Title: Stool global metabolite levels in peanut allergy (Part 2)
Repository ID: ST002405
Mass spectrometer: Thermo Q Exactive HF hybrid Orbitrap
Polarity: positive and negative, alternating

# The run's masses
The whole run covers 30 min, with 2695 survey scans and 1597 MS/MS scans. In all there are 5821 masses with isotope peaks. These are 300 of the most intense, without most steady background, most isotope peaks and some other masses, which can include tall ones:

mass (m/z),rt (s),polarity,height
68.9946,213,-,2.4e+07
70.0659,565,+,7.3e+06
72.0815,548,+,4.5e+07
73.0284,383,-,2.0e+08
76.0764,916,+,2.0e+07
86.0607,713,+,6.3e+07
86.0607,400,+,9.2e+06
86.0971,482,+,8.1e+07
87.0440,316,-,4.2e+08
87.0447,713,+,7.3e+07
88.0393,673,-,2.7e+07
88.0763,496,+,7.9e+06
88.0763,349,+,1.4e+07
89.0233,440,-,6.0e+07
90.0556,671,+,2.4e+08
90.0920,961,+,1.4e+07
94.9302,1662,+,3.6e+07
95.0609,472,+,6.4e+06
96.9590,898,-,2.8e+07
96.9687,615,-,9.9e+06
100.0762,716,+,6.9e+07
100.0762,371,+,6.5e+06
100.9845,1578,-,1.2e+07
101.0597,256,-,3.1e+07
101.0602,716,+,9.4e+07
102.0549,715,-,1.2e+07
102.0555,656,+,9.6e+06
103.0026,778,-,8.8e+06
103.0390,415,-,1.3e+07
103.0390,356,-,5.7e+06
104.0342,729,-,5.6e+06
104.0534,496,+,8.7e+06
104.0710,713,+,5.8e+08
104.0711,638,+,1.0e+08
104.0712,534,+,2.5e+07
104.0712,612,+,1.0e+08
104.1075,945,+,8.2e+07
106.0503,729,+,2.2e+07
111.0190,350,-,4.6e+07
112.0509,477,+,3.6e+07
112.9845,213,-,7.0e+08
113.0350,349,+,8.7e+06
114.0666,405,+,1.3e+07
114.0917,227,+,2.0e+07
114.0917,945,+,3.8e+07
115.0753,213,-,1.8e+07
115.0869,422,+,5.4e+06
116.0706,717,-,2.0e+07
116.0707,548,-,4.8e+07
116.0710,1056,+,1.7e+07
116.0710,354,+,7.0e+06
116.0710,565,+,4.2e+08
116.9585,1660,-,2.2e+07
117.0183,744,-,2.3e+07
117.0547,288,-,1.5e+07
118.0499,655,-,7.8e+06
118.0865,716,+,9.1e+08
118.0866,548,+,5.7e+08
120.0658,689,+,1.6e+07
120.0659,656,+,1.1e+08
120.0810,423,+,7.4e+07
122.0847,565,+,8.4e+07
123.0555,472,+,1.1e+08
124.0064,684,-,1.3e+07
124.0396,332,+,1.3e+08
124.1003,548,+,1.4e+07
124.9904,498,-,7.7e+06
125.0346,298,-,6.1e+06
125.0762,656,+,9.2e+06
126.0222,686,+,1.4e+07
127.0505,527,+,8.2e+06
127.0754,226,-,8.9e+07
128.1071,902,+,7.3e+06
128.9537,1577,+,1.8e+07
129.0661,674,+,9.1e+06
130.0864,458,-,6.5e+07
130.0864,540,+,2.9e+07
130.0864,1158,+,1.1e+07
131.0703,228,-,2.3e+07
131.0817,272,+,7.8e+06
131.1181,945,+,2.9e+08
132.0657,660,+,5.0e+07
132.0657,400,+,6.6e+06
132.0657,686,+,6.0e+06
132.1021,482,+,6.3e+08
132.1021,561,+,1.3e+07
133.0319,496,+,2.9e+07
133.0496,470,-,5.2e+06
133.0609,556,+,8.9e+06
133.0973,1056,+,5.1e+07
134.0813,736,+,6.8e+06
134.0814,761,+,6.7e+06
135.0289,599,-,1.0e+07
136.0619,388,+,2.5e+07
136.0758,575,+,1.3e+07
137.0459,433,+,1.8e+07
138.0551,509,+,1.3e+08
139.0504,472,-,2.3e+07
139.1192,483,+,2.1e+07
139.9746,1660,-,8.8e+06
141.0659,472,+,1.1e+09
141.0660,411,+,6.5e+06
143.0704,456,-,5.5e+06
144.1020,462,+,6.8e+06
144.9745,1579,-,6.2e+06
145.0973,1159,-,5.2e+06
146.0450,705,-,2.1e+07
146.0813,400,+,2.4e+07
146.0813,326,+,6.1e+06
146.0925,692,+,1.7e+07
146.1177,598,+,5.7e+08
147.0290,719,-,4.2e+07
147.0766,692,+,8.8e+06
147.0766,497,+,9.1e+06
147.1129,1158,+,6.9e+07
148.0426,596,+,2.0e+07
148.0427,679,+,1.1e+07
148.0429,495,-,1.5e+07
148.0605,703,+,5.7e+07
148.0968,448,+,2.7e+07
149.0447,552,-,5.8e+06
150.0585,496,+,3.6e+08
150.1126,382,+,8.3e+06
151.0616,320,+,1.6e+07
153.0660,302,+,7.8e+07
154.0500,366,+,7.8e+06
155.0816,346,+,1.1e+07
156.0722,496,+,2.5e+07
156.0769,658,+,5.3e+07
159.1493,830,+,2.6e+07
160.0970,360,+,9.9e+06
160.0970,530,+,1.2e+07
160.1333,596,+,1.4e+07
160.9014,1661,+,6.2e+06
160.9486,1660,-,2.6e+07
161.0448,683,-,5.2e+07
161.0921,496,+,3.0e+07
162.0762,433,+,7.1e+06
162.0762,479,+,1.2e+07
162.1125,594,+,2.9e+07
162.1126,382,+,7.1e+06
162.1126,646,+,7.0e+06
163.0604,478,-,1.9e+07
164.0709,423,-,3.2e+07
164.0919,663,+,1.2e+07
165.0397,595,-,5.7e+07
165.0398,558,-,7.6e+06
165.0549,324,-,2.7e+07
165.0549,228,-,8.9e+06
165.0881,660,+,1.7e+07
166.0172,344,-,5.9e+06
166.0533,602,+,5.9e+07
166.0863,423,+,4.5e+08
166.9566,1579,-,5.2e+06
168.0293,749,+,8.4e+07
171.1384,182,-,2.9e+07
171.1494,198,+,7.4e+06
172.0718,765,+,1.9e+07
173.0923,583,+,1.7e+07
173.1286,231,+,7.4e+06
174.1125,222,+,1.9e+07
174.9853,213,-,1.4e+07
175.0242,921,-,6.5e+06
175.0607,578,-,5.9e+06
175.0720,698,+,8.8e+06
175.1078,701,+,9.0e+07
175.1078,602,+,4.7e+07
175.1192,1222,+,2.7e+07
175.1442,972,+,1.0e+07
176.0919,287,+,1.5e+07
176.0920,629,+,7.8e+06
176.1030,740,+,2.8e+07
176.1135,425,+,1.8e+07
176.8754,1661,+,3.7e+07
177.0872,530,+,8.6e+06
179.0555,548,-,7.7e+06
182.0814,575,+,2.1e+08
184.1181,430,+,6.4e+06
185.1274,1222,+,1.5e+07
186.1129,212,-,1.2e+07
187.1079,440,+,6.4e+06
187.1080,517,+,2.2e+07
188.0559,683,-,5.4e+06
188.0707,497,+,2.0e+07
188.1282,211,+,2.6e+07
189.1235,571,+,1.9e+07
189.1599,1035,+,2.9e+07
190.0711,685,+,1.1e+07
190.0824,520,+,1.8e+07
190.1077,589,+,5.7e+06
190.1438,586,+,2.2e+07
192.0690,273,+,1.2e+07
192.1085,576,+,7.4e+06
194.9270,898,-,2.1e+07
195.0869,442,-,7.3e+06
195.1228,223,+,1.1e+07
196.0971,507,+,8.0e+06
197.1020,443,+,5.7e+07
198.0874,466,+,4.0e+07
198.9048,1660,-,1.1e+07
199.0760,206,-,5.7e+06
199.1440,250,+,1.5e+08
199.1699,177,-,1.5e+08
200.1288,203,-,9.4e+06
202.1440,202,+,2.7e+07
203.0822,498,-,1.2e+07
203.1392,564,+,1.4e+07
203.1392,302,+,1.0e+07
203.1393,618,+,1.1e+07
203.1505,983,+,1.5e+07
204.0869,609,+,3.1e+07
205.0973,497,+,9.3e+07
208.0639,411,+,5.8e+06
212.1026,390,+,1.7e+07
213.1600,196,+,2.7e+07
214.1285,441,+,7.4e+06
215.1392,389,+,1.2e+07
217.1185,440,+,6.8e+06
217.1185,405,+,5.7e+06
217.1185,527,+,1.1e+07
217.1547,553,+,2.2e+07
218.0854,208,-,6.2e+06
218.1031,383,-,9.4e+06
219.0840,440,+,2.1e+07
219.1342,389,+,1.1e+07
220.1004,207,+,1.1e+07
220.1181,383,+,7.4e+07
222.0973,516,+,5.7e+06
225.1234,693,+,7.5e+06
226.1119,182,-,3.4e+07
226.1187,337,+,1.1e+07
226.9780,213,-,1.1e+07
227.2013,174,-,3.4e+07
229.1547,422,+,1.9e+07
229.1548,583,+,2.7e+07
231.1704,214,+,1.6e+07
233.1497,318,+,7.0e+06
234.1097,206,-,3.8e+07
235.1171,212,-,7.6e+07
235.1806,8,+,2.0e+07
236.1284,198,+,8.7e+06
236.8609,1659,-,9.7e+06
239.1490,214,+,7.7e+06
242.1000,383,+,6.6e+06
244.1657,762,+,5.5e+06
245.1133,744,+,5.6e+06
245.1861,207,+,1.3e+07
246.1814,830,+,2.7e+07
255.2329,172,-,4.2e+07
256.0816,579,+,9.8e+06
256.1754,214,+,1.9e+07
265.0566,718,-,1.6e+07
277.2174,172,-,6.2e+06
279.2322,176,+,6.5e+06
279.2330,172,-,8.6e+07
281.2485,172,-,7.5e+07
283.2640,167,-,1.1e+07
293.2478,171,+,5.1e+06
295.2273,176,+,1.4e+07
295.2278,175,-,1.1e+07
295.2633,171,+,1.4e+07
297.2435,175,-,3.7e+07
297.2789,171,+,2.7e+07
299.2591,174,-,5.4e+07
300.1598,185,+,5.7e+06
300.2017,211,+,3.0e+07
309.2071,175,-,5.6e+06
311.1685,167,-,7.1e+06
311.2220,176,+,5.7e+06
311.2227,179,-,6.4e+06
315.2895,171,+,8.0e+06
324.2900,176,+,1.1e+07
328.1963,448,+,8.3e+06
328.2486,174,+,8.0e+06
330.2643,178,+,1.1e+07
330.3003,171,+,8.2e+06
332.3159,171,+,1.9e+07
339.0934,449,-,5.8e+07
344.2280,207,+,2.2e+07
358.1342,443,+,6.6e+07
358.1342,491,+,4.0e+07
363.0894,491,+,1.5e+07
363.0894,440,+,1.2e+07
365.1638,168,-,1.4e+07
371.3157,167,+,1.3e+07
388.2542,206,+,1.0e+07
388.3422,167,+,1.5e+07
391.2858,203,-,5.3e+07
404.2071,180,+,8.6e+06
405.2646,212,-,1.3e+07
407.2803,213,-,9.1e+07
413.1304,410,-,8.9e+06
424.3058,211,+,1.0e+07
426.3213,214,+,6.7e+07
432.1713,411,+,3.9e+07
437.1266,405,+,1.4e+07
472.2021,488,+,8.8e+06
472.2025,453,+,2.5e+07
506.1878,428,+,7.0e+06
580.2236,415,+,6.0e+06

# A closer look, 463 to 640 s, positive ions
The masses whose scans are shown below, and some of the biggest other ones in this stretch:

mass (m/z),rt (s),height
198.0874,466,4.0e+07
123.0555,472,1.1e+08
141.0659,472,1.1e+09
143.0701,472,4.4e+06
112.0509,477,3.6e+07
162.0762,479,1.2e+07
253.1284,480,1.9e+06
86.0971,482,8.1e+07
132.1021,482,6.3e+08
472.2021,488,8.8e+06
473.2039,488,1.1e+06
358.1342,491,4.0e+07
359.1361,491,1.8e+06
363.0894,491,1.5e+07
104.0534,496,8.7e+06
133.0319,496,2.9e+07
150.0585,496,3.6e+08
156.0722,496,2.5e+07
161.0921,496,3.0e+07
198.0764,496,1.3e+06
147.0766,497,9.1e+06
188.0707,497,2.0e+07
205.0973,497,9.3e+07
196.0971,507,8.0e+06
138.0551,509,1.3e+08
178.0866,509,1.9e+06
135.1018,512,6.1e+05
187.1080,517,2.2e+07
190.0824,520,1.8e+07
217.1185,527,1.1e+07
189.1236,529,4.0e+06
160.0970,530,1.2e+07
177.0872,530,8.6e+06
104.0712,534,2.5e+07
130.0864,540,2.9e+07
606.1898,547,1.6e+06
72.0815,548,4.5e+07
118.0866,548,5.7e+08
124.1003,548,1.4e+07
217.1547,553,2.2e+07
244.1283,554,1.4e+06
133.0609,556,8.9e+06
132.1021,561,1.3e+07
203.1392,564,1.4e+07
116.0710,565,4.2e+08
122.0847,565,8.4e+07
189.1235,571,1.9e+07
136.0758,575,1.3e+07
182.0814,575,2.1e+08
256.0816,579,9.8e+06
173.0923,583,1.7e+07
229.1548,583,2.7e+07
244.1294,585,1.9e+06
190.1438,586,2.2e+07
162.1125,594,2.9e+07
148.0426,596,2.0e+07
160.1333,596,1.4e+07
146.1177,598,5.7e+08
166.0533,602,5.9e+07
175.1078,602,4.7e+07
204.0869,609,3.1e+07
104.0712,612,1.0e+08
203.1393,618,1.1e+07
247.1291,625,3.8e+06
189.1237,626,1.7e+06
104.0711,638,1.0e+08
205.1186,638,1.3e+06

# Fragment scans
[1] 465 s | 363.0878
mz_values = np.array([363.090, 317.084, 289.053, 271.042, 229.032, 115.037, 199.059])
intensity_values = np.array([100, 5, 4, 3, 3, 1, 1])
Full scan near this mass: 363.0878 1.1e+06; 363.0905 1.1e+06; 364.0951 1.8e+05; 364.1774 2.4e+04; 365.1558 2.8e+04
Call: Mass differences fit CH2O2 to 317.084. Fragment formulas: 317.084 C11H18NaO9+, 289.053 C9H14NaO9+. Best ion formula, uncertain: C12H20NaO11+. Estimated probability 0.63. The spectrum may be mixed.

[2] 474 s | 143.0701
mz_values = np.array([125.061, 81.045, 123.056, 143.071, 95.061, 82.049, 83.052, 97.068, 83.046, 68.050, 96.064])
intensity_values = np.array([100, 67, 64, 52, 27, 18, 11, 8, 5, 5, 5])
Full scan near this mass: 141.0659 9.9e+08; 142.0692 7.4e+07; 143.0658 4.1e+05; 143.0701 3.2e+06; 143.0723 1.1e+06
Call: Best ion formula, uncertain: C7H11O3+. May be an in-source fragment. Much of the strong signal is not assigned to this ion.

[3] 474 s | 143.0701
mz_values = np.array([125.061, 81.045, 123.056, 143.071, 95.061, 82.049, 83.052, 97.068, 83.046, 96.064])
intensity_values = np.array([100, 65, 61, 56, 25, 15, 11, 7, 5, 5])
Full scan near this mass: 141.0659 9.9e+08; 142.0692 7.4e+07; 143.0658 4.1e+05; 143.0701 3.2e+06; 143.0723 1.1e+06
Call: Best ion formula, uncertain: C7H11O3+. May be an in-source fragment. Much of the strong signal is not assigned to this ion.

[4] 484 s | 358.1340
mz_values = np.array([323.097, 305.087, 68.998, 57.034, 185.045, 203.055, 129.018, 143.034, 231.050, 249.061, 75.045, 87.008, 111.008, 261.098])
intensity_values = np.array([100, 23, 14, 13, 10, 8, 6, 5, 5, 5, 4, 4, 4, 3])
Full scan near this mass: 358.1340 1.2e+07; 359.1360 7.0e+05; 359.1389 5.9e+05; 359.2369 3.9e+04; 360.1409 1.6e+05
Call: Mass differences fit H2O + NH3 to 323.097. Fragments: 323.097 C12H19O10+, 305.087 C12H17O9+. Tentatively O=C(CC(O)(CC(=O)OCC(O)CO)C(=O)O)OCC(O)CO or a related isomer (C12H20O11, [M+NH4]+). Estimated probability 0.52.
Candidates for C12H20O11 [M+NH4]+, with the chance of each: O=C(CC(O)(CC(=O)OCC(O)CO)C(=O)O)OCC(O)CO: 0.41; O=C(O)CC(O)(CC(=O)OCC(O)CO)C(=O)OCC(O)CO: 0.12; other: 0.47

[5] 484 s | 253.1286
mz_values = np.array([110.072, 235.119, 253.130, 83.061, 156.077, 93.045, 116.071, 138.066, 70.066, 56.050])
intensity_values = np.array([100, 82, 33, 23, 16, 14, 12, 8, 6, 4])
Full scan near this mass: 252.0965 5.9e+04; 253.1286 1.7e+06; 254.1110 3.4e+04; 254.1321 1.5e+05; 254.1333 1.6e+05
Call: Mass differences fit H2O to 235.119. Fragments: 235.119 C11H15N4O2+, 110.072 C5H8N3+, 83.061 C4H7N2+. Tentatively Histidylproline, NC(Cc1c[nH]cn1)C(=O)N1CCCC1C(=O)O or a related isomer (C11H16N4O3, [M+H]+). Estimated probability 0.54. Likely class: Carboxylic acids and derivatives.

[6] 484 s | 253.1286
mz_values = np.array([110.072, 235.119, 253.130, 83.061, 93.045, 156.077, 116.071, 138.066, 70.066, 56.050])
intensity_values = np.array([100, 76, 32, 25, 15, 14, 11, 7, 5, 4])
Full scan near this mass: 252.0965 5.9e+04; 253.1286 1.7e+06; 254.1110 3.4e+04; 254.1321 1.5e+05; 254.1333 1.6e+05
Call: Mass differences fit H2O to 235.119. Fragment formulas: 235.119 C11H15N4O2+, 110.072 C5H8N3+, 83.061 C4H7N2+. Tentatively Histidylproline, NC(Cc1c[nH]cn1)C(=O)N1CCCC1C(=O)O or a related isomer (C11H16N4O3, [M+H]+). Estimated probability 0.54. Likely class: Carboxylic acids and derivatives.

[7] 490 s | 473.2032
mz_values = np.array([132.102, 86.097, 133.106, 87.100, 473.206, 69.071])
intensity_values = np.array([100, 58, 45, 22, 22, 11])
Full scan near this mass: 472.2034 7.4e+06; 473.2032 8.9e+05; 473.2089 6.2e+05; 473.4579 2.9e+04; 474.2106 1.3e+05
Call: By mass alone: 132.102 C6H14NO2+, 86.097 C5H12N+, 69.071 C5H9+. Possible markers: 86.097 (leucine or isoleucine immonium).

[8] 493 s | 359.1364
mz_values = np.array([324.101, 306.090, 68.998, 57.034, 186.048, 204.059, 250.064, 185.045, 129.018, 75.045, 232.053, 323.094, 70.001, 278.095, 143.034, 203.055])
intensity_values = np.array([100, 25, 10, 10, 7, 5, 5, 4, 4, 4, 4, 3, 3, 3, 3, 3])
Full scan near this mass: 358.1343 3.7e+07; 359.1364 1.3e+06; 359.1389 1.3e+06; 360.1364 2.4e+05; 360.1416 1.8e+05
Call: Mass differences fit H2O + NH3 to 324.101. Best ion formula, uncertain: C12H24NO11+. What was isolated is the M+1 isotope of that ion. The spectrum may be mixed.

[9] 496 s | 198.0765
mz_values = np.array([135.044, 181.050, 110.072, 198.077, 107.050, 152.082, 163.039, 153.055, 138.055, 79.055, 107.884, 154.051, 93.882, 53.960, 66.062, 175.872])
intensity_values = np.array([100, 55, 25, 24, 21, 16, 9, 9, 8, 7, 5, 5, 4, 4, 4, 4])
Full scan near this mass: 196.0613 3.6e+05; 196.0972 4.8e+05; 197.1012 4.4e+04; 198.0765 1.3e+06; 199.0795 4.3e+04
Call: Assigned product ions: 181.050 C9H9O4+, 135.044 C8H7O2+, 107.050 C7H7O+. Ion formula C9H12NO4+; adduct and structure open. Estimated probability 1.00.

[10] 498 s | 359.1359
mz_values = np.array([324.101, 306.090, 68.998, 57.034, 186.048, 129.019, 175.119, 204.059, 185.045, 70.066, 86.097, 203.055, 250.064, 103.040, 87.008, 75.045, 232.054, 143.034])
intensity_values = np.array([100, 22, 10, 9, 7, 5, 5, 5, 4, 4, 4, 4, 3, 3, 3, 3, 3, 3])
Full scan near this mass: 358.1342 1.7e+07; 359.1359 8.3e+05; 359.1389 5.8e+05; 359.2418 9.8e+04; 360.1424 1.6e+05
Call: Best ion formula, uncertain: C12H24NO11+. What was isolated is the M+1 isotope of that ion.

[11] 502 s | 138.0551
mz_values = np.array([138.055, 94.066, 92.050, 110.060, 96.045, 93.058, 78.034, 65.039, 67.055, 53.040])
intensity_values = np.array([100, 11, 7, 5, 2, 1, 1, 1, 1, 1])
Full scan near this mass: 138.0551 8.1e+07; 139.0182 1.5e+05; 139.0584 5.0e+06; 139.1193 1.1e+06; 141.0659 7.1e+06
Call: Fragment formulas: 94.066 C6H8N+, 92.050 C6H6N+. Ion formula C7H8NO2+; adduct and structure open. Estimated probability 1.00. Likely class: Pyridines and derivatives.

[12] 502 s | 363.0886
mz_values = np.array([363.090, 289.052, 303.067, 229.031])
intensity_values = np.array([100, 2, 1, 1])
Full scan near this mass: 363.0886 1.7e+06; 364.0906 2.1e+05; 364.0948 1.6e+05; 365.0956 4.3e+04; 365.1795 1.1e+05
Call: This mass peaks at the same time as that of scan 4, and the two masses fit one molecule, C12H20O11, as [M+NH4]+ there and [M+Na]+ here. That would make the ion C12H20NaO11+.

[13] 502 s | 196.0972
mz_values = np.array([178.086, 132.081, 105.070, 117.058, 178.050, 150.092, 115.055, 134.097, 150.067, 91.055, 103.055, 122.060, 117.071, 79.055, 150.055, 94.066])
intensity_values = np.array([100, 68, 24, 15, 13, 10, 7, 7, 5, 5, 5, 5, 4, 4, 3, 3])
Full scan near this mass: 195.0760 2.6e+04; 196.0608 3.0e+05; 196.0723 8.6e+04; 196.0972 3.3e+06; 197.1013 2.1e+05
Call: Fragment formulas: 178.086 C10H12NO2+, 150.092 C9H12NO+, 134.097 C9H12N+, 132.081 C9H10N+, 115.055 C9H7+, 105.070 C8H9+. Likely formula C10H13NO3 ([M+H]+, ion C10H14NO3+). Estimated probability 0.94. Likely class: Carboxylic acids and derivatives.

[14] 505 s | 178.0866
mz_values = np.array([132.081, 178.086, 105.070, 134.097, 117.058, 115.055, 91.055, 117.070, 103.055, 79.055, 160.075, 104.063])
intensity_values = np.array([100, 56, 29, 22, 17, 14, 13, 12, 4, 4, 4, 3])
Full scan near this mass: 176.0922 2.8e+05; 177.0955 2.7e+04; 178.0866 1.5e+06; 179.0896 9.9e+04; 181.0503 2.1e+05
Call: Elutes with scan 13, and the two masses fit one molecule, C10H13NO3, as [M+H]+ there and [M+H-H2O]+ here. The ion is then C10H12NO2+.

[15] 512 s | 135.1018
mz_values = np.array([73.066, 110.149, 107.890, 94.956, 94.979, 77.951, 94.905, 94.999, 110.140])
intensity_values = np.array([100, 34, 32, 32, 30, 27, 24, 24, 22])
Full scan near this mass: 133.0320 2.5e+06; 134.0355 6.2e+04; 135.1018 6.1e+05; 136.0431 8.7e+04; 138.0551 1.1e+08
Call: Likely formula C6H14O3 ([M+H]+, ion C6H15O3+). Much of the strong signal is not assigned to this ion.

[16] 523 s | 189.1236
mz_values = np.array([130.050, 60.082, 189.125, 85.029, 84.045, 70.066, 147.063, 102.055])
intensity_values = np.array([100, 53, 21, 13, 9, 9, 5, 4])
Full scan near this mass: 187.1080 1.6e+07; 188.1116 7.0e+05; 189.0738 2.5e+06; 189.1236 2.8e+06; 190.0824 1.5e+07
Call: Assigned product ions: 130.050 C5H8NO3+, 60.082 C3H10N+. Ion formula C8H17N2O3+; adduct and structure open. Estimated probability 1.00.

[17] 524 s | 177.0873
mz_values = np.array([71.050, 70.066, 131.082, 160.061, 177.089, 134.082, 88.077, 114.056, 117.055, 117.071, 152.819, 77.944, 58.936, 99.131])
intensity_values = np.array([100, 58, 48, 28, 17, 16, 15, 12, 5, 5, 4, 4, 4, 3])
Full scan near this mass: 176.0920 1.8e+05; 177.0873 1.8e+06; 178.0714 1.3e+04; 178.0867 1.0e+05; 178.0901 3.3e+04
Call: Assigned product ions: 71.050 C4H7O+, 70.066 C4H8N+. Likely formula C6H12N2O4 ([M+H]+, ion C6H13N2O4+). Estimated probability 0.88.
Candidates for C6H12N2O4 [M+H]+, with the chance of each: NC(=O)OCCCC(N)C(=O)O (in silico): 0.14; 5-(carbamoylamino)-2-hydroxypentanoic acid, NC(=O)NCCCC(O)C(=O)O (in silico): 0.09; other: 0.77

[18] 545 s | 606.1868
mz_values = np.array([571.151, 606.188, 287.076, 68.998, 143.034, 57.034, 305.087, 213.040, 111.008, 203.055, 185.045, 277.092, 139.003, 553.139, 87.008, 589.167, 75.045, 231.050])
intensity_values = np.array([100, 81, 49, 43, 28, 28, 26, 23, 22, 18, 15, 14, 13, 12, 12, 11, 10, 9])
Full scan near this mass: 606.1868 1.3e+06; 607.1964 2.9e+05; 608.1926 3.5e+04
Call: Fragment formulas: 571.151 C21H31O18+, 305.087 C12H17O9+, 287.076 C12H15O8+, 143.034 C6H7O4+, 68.998 C3HO2+, 57.034 C3H5O+. Likely formula C21H32O19 ([M+NH4]+, ion C21H36NO19+). Estimated probability 0.98. Likely class: Carboxylic acids and derivatives.
Candidates for C21H32O19 [M+NH4]+, with the chance of each: O=C(CC(O)(CC(=O)OCC(O)COC(=O)CC(O)(CC(=O)OCC(O)CO)C(=O)O)C(=O)O)OCC(O)CO (in silico): 0.17; O=C(O)CC(O)(CC(=O)OCC(O)COC(=O)CC(O)(CC(=O)OCC(O)CO)C(=O)O)C(=O)OCC(O)CO (in silico): 0.03; other: 0.80

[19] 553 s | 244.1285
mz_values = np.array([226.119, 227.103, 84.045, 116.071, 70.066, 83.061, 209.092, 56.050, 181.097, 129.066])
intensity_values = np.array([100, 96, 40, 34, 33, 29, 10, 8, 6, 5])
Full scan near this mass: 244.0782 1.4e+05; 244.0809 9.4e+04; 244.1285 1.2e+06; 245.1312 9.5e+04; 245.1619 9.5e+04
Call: Mass differences fit NH3 to 227.103, H2O to 226.119, H2O + NH3 to 209.092. Fragment formulas: 227.103 C10H15N2O4+, 226.119 C10H16N3O3+, 116.071 C5H10NO2+, 84.045 C4H6NO+, 83.061 C4H7N2+, 70.066 C4H8N+. Tentatively glutaminylproline, NC(=O)CCC(N)C(=O)N1CCCC1C(=O)O or a related isomer (C10H17N3O4, [M+H]+). Estimated probability 0.52. Likely class: Carboxylic acids and derivatives.
Candidates for C10H17N3O4 [M+H]+, with the chance of each: glutaminylproline, NC(=O)CCC(N)C(=O)N1CCCC1C(=O)O: 0.37; other: 0.63

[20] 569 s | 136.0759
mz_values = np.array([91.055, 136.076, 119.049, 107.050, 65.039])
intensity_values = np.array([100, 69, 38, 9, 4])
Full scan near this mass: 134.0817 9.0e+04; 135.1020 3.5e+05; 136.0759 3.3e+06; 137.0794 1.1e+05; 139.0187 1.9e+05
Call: Peaks explained: 119.049 C8H7O+, 107.050 C7H7O+, 91.055 C7H7+, 65.039 C5H5+. Ion formula C8H10NO+; adduct and structure open. Estimated probability 1.00.

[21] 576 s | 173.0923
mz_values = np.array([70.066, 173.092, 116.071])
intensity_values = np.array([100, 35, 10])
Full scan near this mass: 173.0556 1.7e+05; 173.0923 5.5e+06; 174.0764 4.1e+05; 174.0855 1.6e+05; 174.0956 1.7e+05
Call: Assigned product ions: 116.071 C5H10NO2+, 70.066 C4H8N+. Glycyl-L-proline, NCC(=O)N1CCCC1C(=O)O or a close isomer (C7H12N2O3, [M+H]+). Estimated probability 0.94.

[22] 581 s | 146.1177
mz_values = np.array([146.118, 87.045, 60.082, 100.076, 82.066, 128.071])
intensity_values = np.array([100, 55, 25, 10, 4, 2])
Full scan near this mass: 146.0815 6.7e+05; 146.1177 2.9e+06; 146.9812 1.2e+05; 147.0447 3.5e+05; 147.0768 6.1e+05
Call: Assigned ions: 100.076 C5H10NO+, 87.045 C4H7O2+, 82.066 C5H8N+, 60.082 C3H10N+. Ion formula C7H16NO2+; adduct and structure open. Estimated probability 1.00.

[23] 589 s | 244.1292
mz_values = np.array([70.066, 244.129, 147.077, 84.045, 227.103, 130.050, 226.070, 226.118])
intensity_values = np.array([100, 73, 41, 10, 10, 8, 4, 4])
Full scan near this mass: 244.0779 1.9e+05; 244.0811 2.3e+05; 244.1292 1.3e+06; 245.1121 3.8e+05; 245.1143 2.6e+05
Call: Fragment formulas: 227.103 C10H15N2O4+, 147.077 C5H11N2O3+, 84.045 C4H6NO+, 70.066 C4H8N+. Likely Pro-Gln, NC(=O)CCC(NC(=O)C1CCCN1)C(=O)O or a close isomer (C10H17N3O4, [M+H]+). Estimated probability 0.83. Likely class: Carboxylic acids and derivatives.

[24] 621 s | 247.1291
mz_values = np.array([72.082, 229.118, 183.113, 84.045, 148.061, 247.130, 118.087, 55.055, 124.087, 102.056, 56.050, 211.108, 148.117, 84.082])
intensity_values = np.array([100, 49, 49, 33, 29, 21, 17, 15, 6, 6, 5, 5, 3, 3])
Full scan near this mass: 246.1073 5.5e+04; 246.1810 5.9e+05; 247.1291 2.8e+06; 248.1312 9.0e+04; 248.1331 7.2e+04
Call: Mass differences fit H2O to 229.118, CH2O2 + H2O to 183.113, C5H7NO3 to 118.087. Tentatively H-glu-val-oh, CC(C)C(NC(=O)C(N)CCC(=O)O)C(=O)O or a related isomer (C10H18N2O5, [M+H]+). Estimated probability 0.64. Likely class: Carboxylic acids and derivatives.

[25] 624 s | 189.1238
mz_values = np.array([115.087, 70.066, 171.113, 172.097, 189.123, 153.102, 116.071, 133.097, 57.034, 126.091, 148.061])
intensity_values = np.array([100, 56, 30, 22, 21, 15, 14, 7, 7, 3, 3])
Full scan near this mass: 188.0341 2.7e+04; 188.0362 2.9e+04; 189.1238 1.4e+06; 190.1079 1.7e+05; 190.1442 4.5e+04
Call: Assigned product ions: 172.097 C8H14NO3+, 171.113 C8H15N2O2+, 153.102 C8H13N2O+, 116.071 C5H10NO2+, 115.087 C5H11N2O+, 70.066 C4H8N+. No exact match. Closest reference: 3-hydroxybutyroyl ornithine, CC(O)CC(=O)NC(CCCN)C(=O)O ([M+H]+ 219.1339), shifted by -30.0106 (-CH2O). Ion C8H17N2O3+, neutral C8H16N2O3. Treat the relationship as a lead only.

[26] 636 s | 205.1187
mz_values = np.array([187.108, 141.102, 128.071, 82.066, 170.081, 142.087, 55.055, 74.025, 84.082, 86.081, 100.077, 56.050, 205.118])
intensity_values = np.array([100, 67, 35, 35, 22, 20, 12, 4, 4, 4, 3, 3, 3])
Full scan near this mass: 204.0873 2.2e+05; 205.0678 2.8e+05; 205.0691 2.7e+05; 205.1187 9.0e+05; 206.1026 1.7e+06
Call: Assigned ions: 187.108 C8H15N2O3+, 170.081 C8H12NO3+, 142.087 C7H12NO2+, 141.102 C7H13N2O+, 128.071 C6H10NO2+, 82.066 C5H8N+. Likely formula C8H16N2O4 ([M+H]+, ion C8H17N2O4+). Estimated probability 0.99. Likely class: Carboxylic acids and derivatives.
Candidates for C8H16N2O4 [M+H]+, with the chance of each: N6-Acetyl-5S-hydroxy-lysine, CC(=O)NCC(O)CCC(N)C(=O)O: 0.33; other: 0.67

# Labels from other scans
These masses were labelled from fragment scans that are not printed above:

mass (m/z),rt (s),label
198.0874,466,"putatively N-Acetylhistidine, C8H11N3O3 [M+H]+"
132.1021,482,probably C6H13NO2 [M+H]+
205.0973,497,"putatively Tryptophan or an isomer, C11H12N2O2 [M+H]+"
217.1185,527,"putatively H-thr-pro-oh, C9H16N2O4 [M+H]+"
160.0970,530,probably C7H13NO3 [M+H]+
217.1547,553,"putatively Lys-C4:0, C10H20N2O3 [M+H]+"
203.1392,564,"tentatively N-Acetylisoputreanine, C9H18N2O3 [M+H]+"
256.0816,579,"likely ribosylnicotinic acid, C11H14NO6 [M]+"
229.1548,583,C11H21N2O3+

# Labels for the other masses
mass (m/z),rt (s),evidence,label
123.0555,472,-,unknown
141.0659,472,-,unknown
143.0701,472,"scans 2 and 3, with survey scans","probably an isotope peak of 141.0659, and not the ion that its scan alone suggests"
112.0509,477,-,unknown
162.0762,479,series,"probably an ethoxylated polymer, one of a series 44.026 Da apart in neutral mass"
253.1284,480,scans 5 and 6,"tentatively Histidylproline or an isomer, C11H16N4O3 [M+H]+"
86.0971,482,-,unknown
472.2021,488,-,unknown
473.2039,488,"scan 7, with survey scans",probably an isotope peak of 472.2021
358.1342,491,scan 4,"tentatively O=C(CC(O)(CC(=O)OCC(O)CO)C(=O)O)OCC(O)CO or an isomer, C12H20O11 [M+NH4]+"
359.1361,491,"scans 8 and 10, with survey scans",probably an isotope peak of 358.1342
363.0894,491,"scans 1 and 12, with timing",probably [M+Na]+ of the molecule that gives 358.1342 (tentatively O=C(CC(O)(CC(=O)OCC(O)CO)C(=O)O)OCC(O)CO or an isomer)
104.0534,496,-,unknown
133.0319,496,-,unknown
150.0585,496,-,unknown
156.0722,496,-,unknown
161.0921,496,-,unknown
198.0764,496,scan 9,C9H12NO4+
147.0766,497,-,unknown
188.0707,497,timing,probably [M+H-NH3]+ of the molecule that gives 205.0973 (putatively Tryptophan or an isomer)
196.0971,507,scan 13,probably C10H13NO3 [M+H]+
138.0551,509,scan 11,C7H8NO2+
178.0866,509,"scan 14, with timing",probably [M+H-H2O]+ of the molecule that gives 196.0971 (C10H13NO3)
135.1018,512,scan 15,probably C6H14O3 [M+H]+ (the spectrum may be mixed)
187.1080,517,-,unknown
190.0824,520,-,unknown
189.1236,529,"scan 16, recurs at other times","C8H17N2O3+ (perhaps background, or a peak's tail)"
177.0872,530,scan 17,probably C6H12N2O4 [M+H]+
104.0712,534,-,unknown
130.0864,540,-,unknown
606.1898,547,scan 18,probably C21H32O19 [M+NH4]+
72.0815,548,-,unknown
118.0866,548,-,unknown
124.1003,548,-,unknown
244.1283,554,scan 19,"tentatively glutaminylproline or an isomer, C10H17N3O4 [M+H]+"
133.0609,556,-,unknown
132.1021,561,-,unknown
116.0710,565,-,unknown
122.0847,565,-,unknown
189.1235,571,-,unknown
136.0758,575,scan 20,C8H10NO+
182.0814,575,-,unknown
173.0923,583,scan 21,"Glycyl-L-proline or an isomer, C7H12N2O3 [M+H]+"
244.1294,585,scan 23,"likely Pro-Gln or an isomer, C10H17N3O4 [M+H]+"
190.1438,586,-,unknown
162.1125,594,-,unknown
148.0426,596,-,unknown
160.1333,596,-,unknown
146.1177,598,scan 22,C7H16NO2+
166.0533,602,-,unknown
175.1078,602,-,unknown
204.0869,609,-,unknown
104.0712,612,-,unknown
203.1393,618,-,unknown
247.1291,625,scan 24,"tentatively H-glu-val-oh or an isomer, C10H18N2O5 [M+H]+"
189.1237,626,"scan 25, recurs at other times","probably C8H16N2O3 [M+H]+ (perhaps background, or a peak's tail)"
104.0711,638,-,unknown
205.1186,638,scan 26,probably C8H16N2O4 [M+H]+

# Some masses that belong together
- At 491 s, 2 masses probably come from one molecule, tentatively O=C(CC(O)(CC(=O)OCC(O)CO)C(=O)O)OCC(O)CO or an isomer (C12H20O11): 358.1342 [M+NH4]+ and 363.0894 [M+Na]+.
- At 497 s, 2 masses probably come from one molecule, putatively Tryptophan or an isomer (C11H12N2O2): 205.0973 [M+H]+ and 188.0707 [M+H-NH3]+.
- At 507 s, 2 masses probably come from one molecule, C10H13NO3: 196.0971 [M+H]+ and 178.0866 [M+H-H2O]+.